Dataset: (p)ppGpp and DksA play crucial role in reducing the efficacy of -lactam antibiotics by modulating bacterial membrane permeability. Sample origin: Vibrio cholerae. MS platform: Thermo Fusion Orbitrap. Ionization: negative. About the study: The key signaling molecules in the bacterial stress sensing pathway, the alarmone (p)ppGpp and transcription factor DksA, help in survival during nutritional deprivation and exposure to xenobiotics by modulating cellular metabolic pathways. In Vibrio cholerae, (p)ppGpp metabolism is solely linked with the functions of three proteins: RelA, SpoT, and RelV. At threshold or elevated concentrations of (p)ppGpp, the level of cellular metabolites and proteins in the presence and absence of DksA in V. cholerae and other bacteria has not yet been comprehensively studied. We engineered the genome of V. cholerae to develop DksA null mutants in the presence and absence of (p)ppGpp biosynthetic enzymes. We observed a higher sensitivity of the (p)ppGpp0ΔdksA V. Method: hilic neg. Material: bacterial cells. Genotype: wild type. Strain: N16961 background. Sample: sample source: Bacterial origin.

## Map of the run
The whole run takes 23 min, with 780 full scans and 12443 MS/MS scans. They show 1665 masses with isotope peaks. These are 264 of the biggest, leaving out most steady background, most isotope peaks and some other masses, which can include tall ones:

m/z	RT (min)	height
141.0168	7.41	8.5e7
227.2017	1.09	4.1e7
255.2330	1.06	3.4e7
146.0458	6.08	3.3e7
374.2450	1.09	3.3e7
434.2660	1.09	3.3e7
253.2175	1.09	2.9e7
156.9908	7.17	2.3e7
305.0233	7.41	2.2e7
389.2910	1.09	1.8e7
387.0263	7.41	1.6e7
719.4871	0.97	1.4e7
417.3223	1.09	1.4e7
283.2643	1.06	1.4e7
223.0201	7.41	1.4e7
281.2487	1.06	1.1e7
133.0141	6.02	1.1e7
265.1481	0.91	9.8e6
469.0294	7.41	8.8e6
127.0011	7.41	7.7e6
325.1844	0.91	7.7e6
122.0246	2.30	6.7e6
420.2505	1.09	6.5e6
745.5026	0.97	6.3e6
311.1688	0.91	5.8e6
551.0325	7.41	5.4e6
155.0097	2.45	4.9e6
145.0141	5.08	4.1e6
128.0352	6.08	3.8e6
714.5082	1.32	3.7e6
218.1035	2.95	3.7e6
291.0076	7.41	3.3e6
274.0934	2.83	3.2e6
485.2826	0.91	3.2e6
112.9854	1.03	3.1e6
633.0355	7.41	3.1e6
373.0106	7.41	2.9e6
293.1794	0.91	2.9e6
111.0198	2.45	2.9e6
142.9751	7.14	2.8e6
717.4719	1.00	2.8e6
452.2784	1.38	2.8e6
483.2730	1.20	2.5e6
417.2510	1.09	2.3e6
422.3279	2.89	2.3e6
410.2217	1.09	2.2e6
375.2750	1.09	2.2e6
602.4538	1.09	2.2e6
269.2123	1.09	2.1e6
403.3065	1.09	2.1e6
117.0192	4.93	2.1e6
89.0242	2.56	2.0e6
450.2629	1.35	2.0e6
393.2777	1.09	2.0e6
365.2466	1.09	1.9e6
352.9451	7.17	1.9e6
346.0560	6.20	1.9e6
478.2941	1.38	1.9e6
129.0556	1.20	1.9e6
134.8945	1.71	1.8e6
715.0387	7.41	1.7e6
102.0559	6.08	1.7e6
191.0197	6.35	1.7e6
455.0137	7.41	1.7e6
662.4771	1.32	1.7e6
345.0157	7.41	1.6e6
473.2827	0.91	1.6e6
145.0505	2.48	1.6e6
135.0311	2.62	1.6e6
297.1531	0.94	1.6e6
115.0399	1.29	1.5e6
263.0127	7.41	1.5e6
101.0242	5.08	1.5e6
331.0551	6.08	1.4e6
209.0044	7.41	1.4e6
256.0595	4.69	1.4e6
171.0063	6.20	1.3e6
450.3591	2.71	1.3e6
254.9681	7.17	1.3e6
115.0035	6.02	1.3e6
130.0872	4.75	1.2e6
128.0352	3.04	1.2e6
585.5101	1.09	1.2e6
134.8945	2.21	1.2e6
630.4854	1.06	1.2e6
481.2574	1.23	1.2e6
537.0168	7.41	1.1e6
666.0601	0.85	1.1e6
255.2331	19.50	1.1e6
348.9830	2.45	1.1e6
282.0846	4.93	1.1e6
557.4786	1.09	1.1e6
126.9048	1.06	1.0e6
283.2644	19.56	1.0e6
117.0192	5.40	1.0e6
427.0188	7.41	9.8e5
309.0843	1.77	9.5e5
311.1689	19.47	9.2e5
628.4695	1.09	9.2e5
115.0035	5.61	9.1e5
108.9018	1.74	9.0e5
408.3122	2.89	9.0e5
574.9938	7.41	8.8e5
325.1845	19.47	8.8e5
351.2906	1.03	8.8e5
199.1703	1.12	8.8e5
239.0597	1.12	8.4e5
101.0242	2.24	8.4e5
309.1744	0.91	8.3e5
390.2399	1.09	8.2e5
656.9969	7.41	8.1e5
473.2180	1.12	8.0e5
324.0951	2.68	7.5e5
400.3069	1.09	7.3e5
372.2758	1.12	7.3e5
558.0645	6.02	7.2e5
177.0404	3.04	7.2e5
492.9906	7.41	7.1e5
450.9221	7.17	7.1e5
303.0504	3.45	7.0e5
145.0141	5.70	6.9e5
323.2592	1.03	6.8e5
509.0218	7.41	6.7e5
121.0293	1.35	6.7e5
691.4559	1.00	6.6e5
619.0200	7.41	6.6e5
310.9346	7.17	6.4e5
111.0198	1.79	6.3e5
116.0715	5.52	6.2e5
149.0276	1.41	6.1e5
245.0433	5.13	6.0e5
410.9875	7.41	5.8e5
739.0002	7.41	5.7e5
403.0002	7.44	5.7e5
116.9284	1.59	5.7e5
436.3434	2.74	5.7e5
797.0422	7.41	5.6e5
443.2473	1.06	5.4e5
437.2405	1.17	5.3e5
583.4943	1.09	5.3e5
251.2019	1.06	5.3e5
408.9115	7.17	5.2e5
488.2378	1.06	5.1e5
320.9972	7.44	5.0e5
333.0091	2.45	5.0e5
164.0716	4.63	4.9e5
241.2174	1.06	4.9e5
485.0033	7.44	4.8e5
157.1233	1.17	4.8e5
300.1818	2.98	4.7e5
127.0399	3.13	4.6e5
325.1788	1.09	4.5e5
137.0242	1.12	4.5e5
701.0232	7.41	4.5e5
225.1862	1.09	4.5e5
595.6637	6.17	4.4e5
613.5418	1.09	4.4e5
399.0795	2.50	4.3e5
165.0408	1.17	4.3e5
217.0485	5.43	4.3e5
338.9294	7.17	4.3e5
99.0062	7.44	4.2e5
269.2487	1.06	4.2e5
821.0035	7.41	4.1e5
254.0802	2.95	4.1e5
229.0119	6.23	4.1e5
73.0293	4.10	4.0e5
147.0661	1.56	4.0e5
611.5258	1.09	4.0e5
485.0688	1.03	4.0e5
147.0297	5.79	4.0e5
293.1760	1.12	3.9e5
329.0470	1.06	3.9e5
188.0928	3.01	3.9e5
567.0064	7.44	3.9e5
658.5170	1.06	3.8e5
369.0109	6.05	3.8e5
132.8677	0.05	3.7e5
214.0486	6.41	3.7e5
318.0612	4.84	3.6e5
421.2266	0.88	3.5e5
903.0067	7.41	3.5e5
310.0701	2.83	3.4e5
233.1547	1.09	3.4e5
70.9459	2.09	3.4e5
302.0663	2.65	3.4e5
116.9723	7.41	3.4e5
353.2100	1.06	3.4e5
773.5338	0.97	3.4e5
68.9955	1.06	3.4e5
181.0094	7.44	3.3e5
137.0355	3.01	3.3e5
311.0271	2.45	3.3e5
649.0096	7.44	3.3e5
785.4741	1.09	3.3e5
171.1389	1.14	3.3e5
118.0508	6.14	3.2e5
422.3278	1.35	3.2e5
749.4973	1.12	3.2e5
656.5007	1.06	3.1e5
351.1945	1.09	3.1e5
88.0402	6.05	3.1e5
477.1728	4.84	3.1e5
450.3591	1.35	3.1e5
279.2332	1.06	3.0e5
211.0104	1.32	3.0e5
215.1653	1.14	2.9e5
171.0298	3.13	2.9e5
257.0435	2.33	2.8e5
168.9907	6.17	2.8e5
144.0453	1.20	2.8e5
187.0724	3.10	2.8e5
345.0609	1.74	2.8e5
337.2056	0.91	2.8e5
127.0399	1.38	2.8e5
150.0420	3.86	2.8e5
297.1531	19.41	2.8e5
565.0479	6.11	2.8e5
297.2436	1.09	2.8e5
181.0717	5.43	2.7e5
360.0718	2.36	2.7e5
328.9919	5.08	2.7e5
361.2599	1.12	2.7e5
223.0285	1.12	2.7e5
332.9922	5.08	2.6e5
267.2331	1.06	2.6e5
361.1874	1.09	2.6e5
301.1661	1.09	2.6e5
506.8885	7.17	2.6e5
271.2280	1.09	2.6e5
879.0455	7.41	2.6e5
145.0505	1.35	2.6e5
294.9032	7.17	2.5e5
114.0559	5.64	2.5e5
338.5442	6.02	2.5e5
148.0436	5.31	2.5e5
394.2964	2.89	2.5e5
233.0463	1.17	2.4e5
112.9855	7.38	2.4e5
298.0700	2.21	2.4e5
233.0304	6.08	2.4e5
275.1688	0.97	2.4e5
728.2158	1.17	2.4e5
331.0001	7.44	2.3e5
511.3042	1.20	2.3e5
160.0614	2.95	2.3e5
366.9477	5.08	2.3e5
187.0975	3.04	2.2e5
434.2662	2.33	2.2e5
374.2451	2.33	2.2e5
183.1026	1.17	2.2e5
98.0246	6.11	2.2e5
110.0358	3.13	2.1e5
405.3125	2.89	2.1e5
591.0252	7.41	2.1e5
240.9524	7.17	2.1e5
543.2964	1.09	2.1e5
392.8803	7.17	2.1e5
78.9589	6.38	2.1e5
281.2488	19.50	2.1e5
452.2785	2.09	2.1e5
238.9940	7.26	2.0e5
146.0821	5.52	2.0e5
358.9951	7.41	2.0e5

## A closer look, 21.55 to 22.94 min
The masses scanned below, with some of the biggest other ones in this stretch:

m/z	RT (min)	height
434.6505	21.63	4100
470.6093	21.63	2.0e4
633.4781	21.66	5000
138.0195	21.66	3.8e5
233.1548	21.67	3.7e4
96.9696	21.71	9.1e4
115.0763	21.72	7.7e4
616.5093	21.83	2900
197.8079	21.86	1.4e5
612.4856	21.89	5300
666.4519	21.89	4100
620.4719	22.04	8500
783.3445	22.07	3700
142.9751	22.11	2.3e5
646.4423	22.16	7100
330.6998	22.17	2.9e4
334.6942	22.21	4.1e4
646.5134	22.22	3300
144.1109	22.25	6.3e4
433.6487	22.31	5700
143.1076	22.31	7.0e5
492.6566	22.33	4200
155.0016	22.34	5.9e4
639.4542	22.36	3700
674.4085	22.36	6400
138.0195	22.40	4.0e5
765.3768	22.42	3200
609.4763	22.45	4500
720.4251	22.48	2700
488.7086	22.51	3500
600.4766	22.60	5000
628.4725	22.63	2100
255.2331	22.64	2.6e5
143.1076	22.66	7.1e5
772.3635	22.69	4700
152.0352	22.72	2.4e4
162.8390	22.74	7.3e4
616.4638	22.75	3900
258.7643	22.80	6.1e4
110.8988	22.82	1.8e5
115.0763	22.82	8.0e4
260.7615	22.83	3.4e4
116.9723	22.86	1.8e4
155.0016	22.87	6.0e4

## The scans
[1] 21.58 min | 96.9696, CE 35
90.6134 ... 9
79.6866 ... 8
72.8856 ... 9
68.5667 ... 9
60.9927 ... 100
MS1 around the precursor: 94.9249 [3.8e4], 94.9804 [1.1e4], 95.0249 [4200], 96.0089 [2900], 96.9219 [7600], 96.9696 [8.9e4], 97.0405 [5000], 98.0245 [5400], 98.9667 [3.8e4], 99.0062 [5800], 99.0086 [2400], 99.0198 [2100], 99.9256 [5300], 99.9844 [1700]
Ion formula probably CH2ClO3-. This scan alone may not settle the call. (p = 0.88).
Chance of each structure: Carbonic acid, O=C(O)O as [M+Cl]-: 0.20 | chloromethanetriol, OC(O)(O)Cl as [M-H]-: 0.10 | none of these: 0.70
Peak formulas, by exact mass: 60.9927 CHO3- (HCl lost)

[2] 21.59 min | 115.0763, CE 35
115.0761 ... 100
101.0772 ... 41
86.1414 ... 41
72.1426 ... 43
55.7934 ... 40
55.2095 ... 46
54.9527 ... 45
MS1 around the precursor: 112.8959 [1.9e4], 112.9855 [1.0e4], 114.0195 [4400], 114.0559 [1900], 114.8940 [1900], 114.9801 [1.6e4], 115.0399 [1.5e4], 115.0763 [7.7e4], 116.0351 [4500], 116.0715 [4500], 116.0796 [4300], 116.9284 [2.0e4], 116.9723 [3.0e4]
Ion formula probably C6H11O2-. This scan alone may not settle the call. Some main peaks are unassigned, so the spectrum may be mixed.

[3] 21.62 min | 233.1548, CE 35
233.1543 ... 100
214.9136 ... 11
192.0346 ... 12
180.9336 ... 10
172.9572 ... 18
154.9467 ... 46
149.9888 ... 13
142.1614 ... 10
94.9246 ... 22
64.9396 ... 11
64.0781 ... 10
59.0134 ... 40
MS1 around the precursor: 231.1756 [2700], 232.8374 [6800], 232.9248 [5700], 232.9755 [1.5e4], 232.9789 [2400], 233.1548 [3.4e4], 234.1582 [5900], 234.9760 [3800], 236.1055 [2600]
Ion formula probably C15H21O2-. This scan alone may not settle the call. Some main peaks are unassigned, so the spectrum may be mixed.

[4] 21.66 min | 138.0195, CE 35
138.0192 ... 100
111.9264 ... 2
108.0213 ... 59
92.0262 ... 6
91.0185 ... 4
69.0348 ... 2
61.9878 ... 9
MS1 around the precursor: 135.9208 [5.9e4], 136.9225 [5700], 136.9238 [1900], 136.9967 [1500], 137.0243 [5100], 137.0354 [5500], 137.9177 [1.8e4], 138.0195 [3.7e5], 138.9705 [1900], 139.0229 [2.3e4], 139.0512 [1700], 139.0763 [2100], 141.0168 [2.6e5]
Ion formula C6H4NO3-; adduct and structure open.

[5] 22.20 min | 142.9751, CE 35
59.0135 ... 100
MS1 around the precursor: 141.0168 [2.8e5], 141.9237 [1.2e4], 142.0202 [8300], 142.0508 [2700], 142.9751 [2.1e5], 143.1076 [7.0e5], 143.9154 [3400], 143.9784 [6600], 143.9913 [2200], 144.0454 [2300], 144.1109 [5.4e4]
Ion formula probably C2H4ClO5-. This ion alone may not settle the call. (p = 0.64) The spectrum may be mixed.

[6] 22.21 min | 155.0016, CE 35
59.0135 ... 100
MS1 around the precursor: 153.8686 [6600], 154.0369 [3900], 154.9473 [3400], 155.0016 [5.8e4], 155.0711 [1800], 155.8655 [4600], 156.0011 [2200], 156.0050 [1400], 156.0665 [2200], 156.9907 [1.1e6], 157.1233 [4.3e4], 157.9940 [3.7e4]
Ion formula probably C3H7O5S-. This spectrum alone may not be enough to confirm it. (p = 0.79).
Chance of each structure for C3H8O5S [M-H]-: LLQ, O=S(=O)(O)CC(O)CO: 0.45 | 2,2-dihydroxypropane-1-sulfonic acid, CC(O)(O)CS(=O)(=O)O: 0.03 | none of these: 0.52
Peak formulas, by exact mass: 59.0135 C2H3O2- (CH4O3S lost)

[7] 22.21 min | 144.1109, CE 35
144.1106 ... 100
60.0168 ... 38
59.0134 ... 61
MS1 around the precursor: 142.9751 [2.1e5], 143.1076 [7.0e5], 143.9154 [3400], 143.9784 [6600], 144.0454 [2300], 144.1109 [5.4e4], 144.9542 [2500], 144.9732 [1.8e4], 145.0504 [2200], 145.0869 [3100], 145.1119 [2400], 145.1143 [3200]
Ion formula C8H15O2-; adduct and structure open. The selected precursor is its M+1 isotope peak. (p = 0.94)

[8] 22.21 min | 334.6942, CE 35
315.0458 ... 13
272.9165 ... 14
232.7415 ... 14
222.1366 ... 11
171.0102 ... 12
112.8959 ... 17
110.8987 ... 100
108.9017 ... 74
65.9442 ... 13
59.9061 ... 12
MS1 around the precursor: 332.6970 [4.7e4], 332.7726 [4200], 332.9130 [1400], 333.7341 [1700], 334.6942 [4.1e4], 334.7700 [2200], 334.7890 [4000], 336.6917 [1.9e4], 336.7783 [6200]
Reads as inorganic or metal-containing ion. (p = 0.80)

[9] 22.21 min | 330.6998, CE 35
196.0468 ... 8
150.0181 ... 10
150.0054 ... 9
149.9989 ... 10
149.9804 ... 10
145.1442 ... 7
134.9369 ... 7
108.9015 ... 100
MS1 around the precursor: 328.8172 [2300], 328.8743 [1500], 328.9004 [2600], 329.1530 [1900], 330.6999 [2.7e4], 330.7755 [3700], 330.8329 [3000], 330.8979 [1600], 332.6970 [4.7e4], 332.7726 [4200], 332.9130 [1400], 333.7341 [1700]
Reads as inorganic or metal-containing ion. This scan alone may not settle the call. (p = 0.78)

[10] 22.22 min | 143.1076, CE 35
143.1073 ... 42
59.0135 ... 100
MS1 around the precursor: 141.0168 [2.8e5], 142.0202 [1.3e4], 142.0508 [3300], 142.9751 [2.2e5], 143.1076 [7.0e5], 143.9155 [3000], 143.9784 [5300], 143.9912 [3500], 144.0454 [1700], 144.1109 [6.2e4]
C8H15O2-; most likely C8H16O2 as [M-H]-. No structure assigned. (p = 0.81).
Chance of each structure for C8H16O2 [M-H]-: Hexyl acetate, CCCCCCOC(C)=O: 0.25 | none of these: 0.75
Peak formulas, by exact mass: 143.1073 precursor | 59.0135 C2H3O2- (C6H12 lost)

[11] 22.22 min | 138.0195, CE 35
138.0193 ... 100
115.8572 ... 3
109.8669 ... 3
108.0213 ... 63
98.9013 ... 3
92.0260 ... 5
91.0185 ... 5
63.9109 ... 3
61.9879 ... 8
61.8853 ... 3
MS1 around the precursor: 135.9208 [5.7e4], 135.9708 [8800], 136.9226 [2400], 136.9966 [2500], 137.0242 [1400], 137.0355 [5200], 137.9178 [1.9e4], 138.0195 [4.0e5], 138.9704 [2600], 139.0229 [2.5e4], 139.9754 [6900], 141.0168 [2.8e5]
Ion formula C6H4NO3-; adduct and structure open.

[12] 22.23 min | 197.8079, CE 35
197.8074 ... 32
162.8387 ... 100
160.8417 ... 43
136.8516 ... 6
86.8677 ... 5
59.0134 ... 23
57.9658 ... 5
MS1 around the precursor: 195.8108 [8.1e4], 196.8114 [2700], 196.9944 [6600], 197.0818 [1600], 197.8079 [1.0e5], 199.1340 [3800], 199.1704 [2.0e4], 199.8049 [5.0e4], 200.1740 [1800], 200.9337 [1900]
Reads as inorganic or metal-containing ion. (p = 0.80)

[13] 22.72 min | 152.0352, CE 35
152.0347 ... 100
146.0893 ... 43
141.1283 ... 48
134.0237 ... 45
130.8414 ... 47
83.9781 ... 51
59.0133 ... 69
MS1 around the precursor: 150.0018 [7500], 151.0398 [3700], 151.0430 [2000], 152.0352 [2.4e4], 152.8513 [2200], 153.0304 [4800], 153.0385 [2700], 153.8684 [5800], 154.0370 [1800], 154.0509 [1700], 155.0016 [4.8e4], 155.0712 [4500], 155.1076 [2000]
C7H6NO3-; most likely C7H7NO3 as [M-H]-. No structure assigned.

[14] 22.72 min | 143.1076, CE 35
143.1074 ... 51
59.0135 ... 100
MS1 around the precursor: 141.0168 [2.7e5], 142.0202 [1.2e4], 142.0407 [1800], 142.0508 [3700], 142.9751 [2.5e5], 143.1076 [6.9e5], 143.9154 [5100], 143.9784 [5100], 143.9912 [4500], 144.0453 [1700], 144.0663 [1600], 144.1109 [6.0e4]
C8H15O2-; most likely C8H16O2 as [M-H]-. No structure assigned. This scan alone may not settle the call. (p = 0.75).
Chance of each structure for C8H16O2 [M-H]-: Hexyl acetate, CCCCCCOC(C)=O: 0.22 | none of these: 0.78
Peak formulas, by exact mass: 143.1074 precursor | 59.0135 C2H3O2- (C6H12 lost)

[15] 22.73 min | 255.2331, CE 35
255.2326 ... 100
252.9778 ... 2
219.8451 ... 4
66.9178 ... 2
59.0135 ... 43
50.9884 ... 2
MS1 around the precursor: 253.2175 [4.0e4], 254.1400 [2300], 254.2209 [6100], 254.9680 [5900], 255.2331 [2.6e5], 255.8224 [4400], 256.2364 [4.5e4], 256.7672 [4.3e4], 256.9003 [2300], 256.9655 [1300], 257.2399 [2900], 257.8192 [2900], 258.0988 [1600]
C16H31O2-; most likely C16H32O2 as [M-H]-. No structure assigned. (p = 0.79).
Chance of each structure for C16H32O2 [M-H]-: tetradecan-2-yl acetate, CCCCCCCCCCCCC(C)OC(C)=O: 0.05 | Tetradecyl acetate, CCCCCCCCCCCCCCOC(C)=O: 0.05 | tetradecan-6-yl acetate, CCCCCCCCC(CCCCC)OC(C)=O: 0.04 | tetradecan-7-yl acetate, CCCCCCCC(CCCCCC)OC(C)=O: 0.04 | none of these: 0.82
Peak formulas, by exact mass: 255.2326 precursor | 59.0135 C2H3O2-

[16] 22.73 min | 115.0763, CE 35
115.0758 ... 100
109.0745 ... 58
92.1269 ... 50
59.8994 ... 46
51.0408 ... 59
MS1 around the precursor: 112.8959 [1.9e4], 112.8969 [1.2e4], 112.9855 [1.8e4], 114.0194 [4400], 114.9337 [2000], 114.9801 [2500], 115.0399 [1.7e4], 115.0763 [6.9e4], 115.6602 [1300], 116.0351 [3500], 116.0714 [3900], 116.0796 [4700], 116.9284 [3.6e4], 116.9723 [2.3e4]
Ion formula probably C6H11O2-. This scan alone may not settle the call. Some main peaks are unassigned, so the spectrum may be mixed.

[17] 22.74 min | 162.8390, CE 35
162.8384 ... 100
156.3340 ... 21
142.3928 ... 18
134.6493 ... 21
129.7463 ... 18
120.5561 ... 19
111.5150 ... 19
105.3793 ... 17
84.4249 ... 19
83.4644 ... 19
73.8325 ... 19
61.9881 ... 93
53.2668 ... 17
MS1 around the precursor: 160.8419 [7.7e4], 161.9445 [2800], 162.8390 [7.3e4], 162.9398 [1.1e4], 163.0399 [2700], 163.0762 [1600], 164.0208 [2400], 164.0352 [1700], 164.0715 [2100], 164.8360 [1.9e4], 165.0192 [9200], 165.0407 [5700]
Reads as inorganic or metal-containing ion. This scan alone may not settle the call. (p = 0.78)

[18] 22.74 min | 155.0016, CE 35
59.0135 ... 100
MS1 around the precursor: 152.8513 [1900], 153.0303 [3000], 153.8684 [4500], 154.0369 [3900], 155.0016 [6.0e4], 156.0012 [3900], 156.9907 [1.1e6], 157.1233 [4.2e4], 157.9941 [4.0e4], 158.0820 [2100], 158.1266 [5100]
Ion formula probably C3H7O5S-. This spectrum alone may not be enough to confirm it. (p = 0.77).
Chance of each structure for C3H8O5S [M-H]-: LLQ, O=S(=O)(O)CC(O)CO: 0.45 | 2,2-dihydroxypropane-1-sulfonic acid, CC(O)(O)CS(=O)(=O)O: 0.03 | none of these: 0.52
Peak formulas, by exact mass: 59.0135 C2H3O2- (CH4O3S lost)

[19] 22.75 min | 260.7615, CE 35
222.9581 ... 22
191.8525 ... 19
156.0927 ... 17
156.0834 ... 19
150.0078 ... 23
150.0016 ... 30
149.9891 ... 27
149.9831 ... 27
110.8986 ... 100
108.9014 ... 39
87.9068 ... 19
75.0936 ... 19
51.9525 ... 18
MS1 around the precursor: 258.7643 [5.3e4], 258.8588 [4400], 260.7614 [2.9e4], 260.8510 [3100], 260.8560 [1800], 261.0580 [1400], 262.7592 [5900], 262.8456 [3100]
Reads as inorganic or metal-containing ion. This scan alone may not settle the call. (p = 0.78)

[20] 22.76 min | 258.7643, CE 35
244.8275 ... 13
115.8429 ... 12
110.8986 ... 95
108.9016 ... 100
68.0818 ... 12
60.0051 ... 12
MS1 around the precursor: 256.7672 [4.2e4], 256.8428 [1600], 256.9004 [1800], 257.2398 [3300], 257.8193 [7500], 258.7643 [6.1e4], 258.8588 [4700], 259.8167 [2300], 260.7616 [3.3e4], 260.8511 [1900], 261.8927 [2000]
Reads as inorganic or metal-containing ion. (p = 0.65)

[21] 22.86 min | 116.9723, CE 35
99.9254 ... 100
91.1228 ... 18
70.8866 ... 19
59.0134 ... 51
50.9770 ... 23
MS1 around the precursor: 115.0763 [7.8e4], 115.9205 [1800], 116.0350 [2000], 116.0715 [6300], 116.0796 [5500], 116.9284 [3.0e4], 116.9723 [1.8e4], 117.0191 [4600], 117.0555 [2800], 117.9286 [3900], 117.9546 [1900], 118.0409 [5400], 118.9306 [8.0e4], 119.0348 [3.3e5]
Reads as inorganic or metal-containing ion. (p = 0.65) The spectrum may be mixed.

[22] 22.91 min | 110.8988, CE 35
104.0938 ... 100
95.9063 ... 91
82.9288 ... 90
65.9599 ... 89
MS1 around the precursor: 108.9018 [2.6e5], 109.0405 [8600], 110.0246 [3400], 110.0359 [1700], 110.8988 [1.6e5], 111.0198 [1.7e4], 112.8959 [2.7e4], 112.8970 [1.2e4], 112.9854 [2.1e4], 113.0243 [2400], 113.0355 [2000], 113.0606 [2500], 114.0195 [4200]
Reads as inorganic or metal-containing ion. (p = 0.65)

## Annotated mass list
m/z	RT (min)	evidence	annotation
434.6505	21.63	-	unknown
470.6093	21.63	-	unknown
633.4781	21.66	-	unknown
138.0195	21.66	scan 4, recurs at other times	probably C6H4NO3- (perhaps background, or a peak's tail)
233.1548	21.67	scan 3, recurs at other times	tentatively C15H21O2- (the spectrum may be mixed) (perhaps background, or a peak's tail)
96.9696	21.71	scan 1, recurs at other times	tentatively CH2ClO3- (perhaps background, or a peak's tail)
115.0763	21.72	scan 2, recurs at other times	tentatively C6H11O2- (the spectrum may be mixed) (perhaps background, or a peak's tail)
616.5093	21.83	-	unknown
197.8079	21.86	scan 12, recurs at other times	probably an inorganic or metal-containing ion (perhaps background, or a peak's tail)
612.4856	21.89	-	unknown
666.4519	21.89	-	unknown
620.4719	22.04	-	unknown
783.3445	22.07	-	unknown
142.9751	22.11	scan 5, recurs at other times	tentatively C2H4ClO5- (the spectrum may be mixed) (perhaps background, or a peak's tail)
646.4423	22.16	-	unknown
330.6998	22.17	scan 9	probably an inorganic or metal-containing ion
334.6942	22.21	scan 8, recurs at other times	probably an inorganic or metal-containing ion (perhaps background, or a peak's tail)
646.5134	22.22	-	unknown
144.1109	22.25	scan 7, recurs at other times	perhaps an isotope peak of C8H15O2- (perhaps background, or a peak's tail)
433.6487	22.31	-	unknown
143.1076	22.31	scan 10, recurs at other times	probably C8H16O2 [M-H]- (perhaps background, or a peak's tail)
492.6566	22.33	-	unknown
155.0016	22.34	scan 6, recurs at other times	tentatively C3H7O5S- (perhaps background, or a peak's tail)
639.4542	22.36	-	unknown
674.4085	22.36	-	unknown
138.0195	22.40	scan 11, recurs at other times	probably C6H4NO3- (perhaps background, or a peak's tail)
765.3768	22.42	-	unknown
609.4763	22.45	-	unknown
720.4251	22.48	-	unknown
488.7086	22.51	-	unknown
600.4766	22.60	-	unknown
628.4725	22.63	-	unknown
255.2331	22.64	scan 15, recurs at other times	probably C16H32O2 [M-H]- (perhaps background, or a peak's tail)
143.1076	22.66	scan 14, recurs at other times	probably C8H16O2 [M-H]- (perhaps background, or a peak's tail)
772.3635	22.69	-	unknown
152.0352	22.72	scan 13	probably C7H7NO3 [M-H]-
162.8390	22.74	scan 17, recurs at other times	probably an inorganic or metal-containing ion (perhaps background, or a peak's tail)
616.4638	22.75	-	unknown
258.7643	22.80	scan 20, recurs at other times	probably an inorganic or metal-containing ion (perhaps background, or a peak's tail)
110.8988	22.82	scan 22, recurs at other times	probably an inorganic or metal-containing ion (perhaps background, or a peak's tail)
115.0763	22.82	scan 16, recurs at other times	tentatively C6H11O2- (the spectrum may be mixed) (perhaps background, or a peak's tail)
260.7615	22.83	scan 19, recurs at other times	probably an inorganic or metal-containing ion (perhaps background, or a peak's tail)
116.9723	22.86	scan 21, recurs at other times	probably an inorganic or metal-containing ion (perhaps background, or a peak's tail)
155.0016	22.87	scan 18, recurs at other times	tentatively C3H7O5S- (perhaps background, or a peak's tail)